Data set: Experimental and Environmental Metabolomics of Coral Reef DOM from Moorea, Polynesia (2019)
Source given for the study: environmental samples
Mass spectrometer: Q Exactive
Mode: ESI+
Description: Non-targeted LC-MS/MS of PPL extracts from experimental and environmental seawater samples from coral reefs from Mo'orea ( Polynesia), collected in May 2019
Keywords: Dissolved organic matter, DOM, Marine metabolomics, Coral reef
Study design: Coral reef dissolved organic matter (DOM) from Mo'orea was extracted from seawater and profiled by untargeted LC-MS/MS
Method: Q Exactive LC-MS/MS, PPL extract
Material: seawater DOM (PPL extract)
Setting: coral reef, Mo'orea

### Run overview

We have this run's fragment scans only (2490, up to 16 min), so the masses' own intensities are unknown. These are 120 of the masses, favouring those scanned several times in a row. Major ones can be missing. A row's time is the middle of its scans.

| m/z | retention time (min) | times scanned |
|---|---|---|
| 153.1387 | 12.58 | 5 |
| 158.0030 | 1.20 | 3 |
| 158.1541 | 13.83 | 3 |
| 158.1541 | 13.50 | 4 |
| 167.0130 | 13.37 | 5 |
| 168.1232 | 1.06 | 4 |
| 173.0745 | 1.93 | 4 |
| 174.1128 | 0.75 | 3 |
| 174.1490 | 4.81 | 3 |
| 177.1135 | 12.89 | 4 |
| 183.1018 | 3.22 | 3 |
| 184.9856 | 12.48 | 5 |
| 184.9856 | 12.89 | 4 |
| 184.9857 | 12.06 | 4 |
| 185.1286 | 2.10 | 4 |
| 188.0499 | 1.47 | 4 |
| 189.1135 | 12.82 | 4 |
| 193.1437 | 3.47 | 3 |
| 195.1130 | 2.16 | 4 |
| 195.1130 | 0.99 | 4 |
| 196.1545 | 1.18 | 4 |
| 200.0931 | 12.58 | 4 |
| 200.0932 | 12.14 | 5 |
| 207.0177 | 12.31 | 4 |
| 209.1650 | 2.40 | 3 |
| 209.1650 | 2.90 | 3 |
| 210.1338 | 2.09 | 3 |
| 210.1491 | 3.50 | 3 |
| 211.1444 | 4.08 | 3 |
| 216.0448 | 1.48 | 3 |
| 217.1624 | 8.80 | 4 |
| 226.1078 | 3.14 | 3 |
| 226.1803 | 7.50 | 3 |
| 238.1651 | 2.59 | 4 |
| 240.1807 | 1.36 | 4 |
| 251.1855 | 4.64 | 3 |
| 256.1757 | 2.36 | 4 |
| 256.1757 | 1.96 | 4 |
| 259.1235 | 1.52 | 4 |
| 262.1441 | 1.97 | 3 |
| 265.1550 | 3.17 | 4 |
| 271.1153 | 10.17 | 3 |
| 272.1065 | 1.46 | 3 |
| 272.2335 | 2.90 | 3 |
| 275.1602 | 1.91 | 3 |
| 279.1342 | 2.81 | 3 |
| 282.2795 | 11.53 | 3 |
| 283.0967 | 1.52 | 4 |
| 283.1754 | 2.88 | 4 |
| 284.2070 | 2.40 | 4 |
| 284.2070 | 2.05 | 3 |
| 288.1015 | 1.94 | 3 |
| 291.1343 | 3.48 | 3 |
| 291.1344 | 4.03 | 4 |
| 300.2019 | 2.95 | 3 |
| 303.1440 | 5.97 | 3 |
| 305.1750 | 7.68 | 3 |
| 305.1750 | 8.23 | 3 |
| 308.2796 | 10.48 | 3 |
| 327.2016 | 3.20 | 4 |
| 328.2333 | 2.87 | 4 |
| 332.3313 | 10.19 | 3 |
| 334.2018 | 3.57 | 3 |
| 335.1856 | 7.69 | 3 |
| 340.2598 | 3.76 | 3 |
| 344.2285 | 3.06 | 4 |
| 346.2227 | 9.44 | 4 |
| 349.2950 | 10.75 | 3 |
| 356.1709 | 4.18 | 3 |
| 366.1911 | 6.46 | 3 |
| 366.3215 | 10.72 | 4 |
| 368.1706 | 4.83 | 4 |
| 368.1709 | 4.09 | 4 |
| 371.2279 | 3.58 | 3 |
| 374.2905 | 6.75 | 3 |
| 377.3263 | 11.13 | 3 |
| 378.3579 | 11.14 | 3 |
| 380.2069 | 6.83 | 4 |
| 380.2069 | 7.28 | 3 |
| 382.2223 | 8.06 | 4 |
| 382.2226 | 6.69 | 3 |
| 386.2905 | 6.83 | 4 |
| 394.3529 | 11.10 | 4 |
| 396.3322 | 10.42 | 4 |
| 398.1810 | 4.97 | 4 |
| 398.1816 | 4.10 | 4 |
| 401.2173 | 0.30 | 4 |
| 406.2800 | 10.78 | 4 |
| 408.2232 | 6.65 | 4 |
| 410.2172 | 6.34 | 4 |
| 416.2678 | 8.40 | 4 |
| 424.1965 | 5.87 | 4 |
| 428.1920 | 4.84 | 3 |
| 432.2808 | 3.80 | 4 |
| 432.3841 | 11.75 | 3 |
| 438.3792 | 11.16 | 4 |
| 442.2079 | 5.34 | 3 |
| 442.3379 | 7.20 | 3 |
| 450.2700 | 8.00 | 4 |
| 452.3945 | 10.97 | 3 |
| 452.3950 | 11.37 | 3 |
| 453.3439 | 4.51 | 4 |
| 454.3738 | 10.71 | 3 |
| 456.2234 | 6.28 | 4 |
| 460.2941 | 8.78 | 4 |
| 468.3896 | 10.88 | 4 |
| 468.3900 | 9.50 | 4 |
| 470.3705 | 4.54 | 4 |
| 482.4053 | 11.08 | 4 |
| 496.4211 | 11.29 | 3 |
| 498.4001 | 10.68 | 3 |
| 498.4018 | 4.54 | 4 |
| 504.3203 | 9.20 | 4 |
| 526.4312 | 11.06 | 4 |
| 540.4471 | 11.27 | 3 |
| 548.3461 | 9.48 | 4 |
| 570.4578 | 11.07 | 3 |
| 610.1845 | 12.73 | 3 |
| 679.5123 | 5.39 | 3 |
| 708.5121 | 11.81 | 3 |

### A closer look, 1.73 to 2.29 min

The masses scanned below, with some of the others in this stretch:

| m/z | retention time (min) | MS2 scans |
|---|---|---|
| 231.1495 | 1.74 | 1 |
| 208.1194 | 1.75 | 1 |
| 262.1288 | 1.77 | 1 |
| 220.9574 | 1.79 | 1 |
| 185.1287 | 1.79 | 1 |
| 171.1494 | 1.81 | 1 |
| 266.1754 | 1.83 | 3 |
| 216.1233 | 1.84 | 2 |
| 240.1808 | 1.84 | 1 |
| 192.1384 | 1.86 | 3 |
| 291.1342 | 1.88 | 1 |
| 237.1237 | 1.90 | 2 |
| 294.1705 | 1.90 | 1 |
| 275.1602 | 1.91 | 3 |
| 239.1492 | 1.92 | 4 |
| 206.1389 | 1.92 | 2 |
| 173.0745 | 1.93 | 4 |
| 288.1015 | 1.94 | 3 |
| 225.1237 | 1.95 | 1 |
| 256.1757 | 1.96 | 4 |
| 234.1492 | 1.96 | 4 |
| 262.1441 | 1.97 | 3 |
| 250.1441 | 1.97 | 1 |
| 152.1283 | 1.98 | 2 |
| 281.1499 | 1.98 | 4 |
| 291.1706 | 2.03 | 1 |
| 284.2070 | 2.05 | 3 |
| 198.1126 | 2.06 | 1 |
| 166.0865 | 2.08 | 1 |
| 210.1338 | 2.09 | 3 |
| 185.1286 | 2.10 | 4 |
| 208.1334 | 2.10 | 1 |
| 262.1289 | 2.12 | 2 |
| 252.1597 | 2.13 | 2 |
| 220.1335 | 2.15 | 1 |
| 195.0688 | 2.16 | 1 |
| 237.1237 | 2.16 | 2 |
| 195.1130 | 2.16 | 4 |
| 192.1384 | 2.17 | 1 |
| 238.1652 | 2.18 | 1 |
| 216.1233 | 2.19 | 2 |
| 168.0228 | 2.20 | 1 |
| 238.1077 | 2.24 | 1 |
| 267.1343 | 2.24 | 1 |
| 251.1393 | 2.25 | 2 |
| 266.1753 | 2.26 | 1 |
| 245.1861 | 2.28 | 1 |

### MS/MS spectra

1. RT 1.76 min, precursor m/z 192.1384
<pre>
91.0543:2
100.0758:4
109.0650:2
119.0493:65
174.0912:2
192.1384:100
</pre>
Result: Level 2: DEET | C12H17NO | [M+H]+ | c1(C(=O)N(CC)CC)cccc(C)c1 No standard was run, so an isomer is possible.

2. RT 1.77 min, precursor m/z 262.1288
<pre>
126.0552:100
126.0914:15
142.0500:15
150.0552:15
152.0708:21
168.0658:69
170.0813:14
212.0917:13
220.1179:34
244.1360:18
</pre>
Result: Ion formula C11H20NO6+; adduct and structure open.

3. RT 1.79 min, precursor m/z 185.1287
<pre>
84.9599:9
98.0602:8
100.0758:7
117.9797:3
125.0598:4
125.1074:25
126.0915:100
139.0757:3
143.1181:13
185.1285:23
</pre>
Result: Ion formula C9H17N2O2+; adduct and structure open.

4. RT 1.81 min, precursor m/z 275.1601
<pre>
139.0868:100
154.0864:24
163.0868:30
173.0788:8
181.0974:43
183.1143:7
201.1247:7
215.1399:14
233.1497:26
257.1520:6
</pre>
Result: Ion formula C12H23N2O5+; adduct and structure open.

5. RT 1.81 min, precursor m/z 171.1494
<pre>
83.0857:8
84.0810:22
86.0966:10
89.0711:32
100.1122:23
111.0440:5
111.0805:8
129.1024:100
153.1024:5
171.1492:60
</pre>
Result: Ion C9H19N2O+, likely [M+H]+ of C9H18N2O; structure open.
Ranked candidates for C9H18N2O [M+H]+: N-(4-aminobutyl)-3-methylbut-2-enamide, CC(C)=CC(=O)NCCCCN 0.15; 2-amino-N-cyclohexylpropanamide, CC(N)C(=O)NC1CCCCC1 0.08; not listed 0.77

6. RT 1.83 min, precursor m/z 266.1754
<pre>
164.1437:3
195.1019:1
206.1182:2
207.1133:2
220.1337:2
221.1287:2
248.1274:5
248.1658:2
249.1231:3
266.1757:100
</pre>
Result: Losses from the precursor: H2O to 248.1658, C2H6O to 220.1337. Ion C15H24NO3+, likely [M+H]+ of C15H23NO3; structure open.

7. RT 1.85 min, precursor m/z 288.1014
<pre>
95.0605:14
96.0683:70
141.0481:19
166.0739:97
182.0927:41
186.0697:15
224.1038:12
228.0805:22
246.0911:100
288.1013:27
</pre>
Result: Ion C11H18N3O4S+, likely [M+H]+ of C11H17N3O4S; structure open.

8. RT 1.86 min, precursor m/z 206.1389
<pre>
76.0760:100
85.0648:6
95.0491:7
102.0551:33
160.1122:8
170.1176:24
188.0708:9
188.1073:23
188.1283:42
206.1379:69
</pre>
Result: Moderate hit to Dexpanthenol, CC(C)(CO)C(O)C(=O)NCCCO; C9H19NO4 as [M+H]+. The formula is firmer than the structure.

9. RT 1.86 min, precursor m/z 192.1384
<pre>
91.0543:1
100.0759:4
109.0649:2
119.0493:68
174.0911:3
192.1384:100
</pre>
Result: Ion formula C12H18NO+; adduct and structure open.

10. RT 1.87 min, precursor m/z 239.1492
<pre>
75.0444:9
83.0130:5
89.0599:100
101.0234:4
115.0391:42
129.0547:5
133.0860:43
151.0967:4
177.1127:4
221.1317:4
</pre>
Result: [M+H]+ of C10H22O6, probably pentaethylene glycol, OCCOCCOCCOCCOCCO.
Ranked candidates for C10H22O6 [M+H]+: pentaethylene glycol, OCCOCCOCCOCCOCCO 0.85; not listed 0.15

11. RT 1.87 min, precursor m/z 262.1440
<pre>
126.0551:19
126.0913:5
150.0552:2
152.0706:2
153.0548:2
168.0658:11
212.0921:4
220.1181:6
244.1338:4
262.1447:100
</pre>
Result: Ion formula C15H20NO3+; adduct and structure open.

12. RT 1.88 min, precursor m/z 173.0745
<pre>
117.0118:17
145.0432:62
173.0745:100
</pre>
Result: Ion C7H13N2OS+, likely [M+H]+ of C7H12N2OS; structure open.
Ranked candidates for C7H12N2OS [M+H]+: 3-ethyl-2-ethylimino-1,3-thiazolidin-4-one, CCN=C1SCC(=O)N1CC 0.13; 1,3-diethyl-2-sulfanylideneimidazolidin-4-one, CCN1CC(=O)N(CC)C1=S 0.09; not listed 0.78

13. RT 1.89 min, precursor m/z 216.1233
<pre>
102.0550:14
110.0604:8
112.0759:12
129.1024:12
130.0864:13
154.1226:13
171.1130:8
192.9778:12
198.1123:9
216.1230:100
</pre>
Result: Ion formula C10H18NO4+; adduct and structure open.

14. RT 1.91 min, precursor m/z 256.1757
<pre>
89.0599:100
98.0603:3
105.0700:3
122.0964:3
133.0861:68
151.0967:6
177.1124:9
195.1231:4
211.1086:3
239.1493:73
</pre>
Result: pentaethylene glycol, OCCOCCOCCOCCOCCO; C10H22O6, [M+NH4]+. No standard was run. Class: Organooxygen compounds.
Ranked candidates for C10H22O6 [M+NH4]+: pentaethylene glycol, OCCOCCOCCOCCOCCO 0.91; not listed 0.09

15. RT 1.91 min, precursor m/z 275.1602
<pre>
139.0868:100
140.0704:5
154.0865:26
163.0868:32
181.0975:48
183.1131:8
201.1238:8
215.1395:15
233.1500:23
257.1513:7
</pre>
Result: Ion formula C12H23N2O5+; adduct and structure open.

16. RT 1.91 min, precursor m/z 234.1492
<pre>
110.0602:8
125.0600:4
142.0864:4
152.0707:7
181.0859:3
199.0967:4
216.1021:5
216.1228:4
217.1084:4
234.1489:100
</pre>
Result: Ion formula C14H20NO2+; adduct and structure open. A better scan would help confirm this.

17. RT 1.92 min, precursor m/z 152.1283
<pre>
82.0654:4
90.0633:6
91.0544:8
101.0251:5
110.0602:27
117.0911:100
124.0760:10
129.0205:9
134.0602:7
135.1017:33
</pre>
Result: Ion C6H18NO3+, likely [M+NH4]+ of C6H14O3; structure open.
Ranked candidates for C6H14O3 [M+NH4]+: Trimethylolpropane, CCC(CO)(CO)CO 0.25; 1,1'-oxydi-2-propanol, CC(O)COCC(C)O 0.13; 3-(3-hydroxypropoxy)propan-1-ol, OCCCOCCCO 0.03; not listed 0.59

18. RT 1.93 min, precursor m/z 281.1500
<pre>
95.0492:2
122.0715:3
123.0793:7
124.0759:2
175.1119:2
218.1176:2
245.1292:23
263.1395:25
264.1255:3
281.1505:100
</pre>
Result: Ion formula C14H21N2O4+; adduct and structure open.

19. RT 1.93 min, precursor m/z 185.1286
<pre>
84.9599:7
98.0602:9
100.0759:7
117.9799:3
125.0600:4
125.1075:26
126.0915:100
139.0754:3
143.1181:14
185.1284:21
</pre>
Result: Ion formula C9H17N2O2+; adduct and structure open.

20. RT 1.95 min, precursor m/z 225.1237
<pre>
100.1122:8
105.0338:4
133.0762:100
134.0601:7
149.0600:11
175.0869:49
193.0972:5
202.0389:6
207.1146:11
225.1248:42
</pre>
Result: Ion C11H17N2O3+, likely [M+H]+ of C11H16N2O3; structure open.

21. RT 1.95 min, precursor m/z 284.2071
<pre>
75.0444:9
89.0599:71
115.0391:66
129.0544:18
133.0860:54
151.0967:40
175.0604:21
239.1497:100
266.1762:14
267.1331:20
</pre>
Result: Losses from the precursor: C2H7N to 239.1497. Ion C12H30NO6+, likely [M+NH4]+ of C12H26O6; structure open. A better scan would help confirm this.
Ranked candidates for C12H26O6 [M+NH4]+: 3,6,9,12,15-Pentaoxaheptadecan-1-ol, CCOCCOCCOCCOCCOCCO 0.49; not listed 0.51

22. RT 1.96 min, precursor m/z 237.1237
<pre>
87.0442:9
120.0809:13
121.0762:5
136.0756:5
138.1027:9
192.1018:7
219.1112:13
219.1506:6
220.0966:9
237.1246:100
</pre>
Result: Losses from the precursor: NH3 to 220.0966, CH3NO to 192.1018. Ion formula C12H17N2O3+; adduct and structure open.

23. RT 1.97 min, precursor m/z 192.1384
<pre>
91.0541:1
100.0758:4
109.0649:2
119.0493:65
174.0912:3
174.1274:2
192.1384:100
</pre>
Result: Ion formula C12H18NO+; adduct and structure open.

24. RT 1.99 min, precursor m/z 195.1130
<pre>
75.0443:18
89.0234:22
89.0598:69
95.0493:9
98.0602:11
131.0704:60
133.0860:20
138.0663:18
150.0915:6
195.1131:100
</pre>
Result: Ion C10H15N2O2+, likely [M+H]+ of C10H14N2O2; structure open.

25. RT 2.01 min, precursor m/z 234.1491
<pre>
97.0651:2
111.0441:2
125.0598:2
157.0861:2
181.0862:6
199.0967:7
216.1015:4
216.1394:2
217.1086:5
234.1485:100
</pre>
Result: Losses from the precursor: H2O to 216.1394. Ion formula C14H20NO2+; adduct and structure open. A better scan would help confirm this.

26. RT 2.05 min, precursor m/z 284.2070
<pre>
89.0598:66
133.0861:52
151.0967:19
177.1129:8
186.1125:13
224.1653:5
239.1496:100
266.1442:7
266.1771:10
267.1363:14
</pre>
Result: Losses from the precursor: C2H7N to 239.1496. Ion C12H30NO6+, likely [M+NH4]+ of C12H26O6; structure open.
Ranked candidates for C12H26O6 [M+NH4]+: 3,6,9,12,15-Pentaoxaheptadecan-1-ol, CCOCCOCCOCCOCCOCCO 0.41; not listed 0.59

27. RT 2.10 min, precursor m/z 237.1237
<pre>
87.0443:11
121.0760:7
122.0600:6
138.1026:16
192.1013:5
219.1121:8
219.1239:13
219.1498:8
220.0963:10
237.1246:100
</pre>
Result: Losses from the precursor: NH3 to 220.0963, H2O to 219.1121, CH3NO to 192.1013. Ion formula probably C12H17N2O3+.

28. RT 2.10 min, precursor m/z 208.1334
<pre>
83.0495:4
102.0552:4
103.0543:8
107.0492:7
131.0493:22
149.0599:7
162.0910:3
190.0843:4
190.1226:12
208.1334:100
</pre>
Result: Ion formula C12H18NO2+; adduct and structure open.

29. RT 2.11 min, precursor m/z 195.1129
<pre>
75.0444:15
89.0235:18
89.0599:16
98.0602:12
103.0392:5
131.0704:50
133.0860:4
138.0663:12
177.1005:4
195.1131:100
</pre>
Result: Ion C10H15N2O2+, likely [M+H]+ of C10H14N2O2; structure open.

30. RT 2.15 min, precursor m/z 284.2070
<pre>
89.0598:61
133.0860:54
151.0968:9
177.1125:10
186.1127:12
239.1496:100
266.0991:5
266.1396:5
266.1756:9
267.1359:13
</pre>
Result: Losses from the precursor: C2H7N to 239.1496. Ion C12H30NO6+, likely [M+NH4]+ of C12H26O6; structure open.
Ranked candidates for C12H26O6 [M+NH4]+: 3,6,9,12,15-Pentaoxaheptadecan-1-ol, CCOCCOCCOCCOCCOCCO 0.41; not listed 0.59

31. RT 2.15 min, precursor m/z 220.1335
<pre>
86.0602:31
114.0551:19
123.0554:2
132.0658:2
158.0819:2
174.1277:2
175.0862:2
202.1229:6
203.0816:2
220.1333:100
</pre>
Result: Ion formula C13H18NO2+; adduct and structure open.

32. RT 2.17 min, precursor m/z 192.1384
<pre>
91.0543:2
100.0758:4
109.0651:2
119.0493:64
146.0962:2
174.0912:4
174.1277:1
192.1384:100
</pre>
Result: Ion formula C12H18NO+; adduct and structure open. Class: Benzene and substituted derivatives.

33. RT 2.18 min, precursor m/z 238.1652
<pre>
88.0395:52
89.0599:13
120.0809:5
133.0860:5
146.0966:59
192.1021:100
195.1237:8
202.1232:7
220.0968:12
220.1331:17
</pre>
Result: Ion C10H24NO5+, likely [M+H]+ of C10H23NO5; structure open.

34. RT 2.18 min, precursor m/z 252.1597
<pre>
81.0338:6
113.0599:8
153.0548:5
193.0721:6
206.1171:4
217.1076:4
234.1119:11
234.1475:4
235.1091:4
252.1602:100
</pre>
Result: Losses from the precursor: C2H6O to 206.1171. Ion formula C14H22NO3+; adduct and structure open.

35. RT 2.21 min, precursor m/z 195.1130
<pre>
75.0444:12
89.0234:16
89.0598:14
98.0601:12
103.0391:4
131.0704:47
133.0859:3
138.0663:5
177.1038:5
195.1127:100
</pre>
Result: Ion C10H15N2O2+, likely [M+H]+ of C10H14N2O2; structure open.

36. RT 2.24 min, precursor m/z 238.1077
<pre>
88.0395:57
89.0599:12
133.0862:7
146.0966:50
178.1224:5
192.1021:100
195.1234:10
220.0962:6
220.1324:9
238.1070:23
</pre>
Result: [M+H]+ of C12H15NO4; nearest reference C(c1ccccc1)C(NC(C)C(=O)O)C(=O)O, or a close isomer.

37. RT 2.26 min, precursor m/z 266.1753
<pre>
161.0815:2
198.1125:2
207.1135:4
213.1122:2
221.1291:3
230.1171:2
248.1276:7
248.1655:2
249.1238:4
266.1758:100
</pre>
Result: Losses from the precursor: H2O to 248.1655, C5H8 to 198.1125. Ion C15H24NO3+, likely [M+H]+ of C15H23NO3; structure open.

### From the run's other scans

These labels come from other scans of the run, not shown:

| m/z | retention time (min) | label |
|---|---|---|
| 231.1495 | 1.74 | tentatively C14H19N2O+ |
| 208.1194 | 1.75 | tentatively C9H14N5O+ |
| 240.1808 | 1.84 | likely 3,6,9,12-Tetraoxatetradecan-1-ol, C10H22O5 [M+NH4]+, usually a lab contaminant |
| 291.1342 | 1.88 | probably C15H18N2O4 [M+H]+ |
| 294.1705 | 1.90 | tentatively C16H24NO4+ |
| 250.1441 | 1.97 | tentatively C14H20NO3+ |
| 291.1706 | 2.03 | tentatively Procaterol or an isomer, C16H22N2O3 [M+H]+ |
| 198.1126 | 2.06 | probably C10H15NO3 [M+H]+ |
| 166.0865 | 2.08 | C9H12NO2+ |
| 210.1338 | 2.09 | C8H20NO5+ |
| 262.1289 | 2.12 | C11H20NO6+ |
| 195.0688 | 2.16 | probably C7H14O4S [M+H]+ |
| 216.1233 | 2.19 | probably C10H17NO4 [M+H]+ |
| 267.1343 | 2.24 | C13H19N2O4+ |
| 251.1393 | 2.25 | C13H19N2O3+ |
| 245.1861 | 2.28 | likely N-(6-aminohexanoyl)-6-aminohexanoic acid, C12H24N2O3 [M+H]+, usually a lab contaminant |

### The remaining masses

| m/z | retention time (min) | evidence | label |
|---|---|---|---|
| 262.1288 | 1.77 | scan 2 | C11H20NO6+ |
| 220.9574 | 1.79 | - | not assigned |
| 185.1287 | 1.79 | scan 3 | C9H17N2O2+ |
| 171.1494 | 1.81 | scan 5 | probably C9H18N2O [M+H]+ |
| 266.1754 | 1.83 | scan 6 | probably C15H23NO3 [M+H]+ |
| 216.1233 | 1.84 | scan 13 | C10H18NO4+ |
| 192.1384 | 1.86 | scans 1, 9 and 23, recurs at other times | putatively DEET, C12H17NO [M+H]+ (perhaps background, or a peak's tail) |
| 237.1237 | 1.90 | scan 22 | C12H17N2O3+ |
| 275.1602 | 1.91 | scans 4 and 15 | C12H23N2O5+ |
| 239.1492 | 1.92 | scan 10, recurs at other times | likely pentaethylene glycol, C10H22O6 [M+H]+, usually a lab contaminant (perhaps background, or a peak's tail) |
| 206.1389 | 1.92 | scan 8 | tentatively Dexpanthenol or an isomer, C9H19NO4 [M+H]+ |
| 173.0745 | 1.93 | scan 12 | probably C7H12N2OS [M+H]+ |
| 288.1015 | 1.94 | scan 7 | probably C11H17N3O4S [M+H]+ |
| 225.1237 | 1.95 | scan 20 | probably C11H16N2O3 [M+H]+ |
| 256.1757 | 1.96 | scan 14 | pentaethylene glycol, C10H22O6 [M+NH4]+, usually a lab contaminant |
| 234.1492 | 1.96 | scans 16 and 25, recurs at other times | probably C14H20NO2+ (perhaps background, or a peak's tail) |
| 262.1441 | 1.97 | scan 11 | C15H20NO3+ |
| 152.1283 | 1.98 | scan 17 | probably C6H14O3 [M+NH4]+ |
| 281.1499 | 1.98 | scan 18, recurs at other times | C14H21N2O4+ (perhaps background, or a peak's tail) |
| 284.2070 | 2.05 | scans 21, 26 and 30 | probably C12H26O6 [M+NH4]+ |
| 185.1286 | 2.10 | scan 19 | C9H17N2O2+ |
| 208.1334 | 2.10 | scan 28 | C12H18NO2+ |
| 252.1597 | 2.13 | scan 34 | probably C14H22NO3+ |
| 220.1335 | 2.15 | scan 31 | C13H18NO2+ |
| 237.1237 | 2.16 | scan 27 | tentatively C12H17N2O3+ |
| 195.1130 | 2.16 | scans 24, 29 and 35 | probably C10H14N2O2 [M+H]+ |
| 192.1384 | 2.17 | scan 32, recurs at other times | C12H18NO+ (perhaps background, or a peak's tail) |
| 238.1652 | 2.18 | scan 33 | probably C10H23NO5 [M+H]+ |
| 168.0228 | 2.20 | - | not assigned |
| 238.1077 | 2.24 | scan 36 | tentatively CC(NC(Cc1ccccc1)C(=O)O)C(=O)O or an isomer, C12H15NO4 [M+H]+ |
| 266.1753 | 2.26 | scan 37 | probably C15H23NO3 [M+H]+ |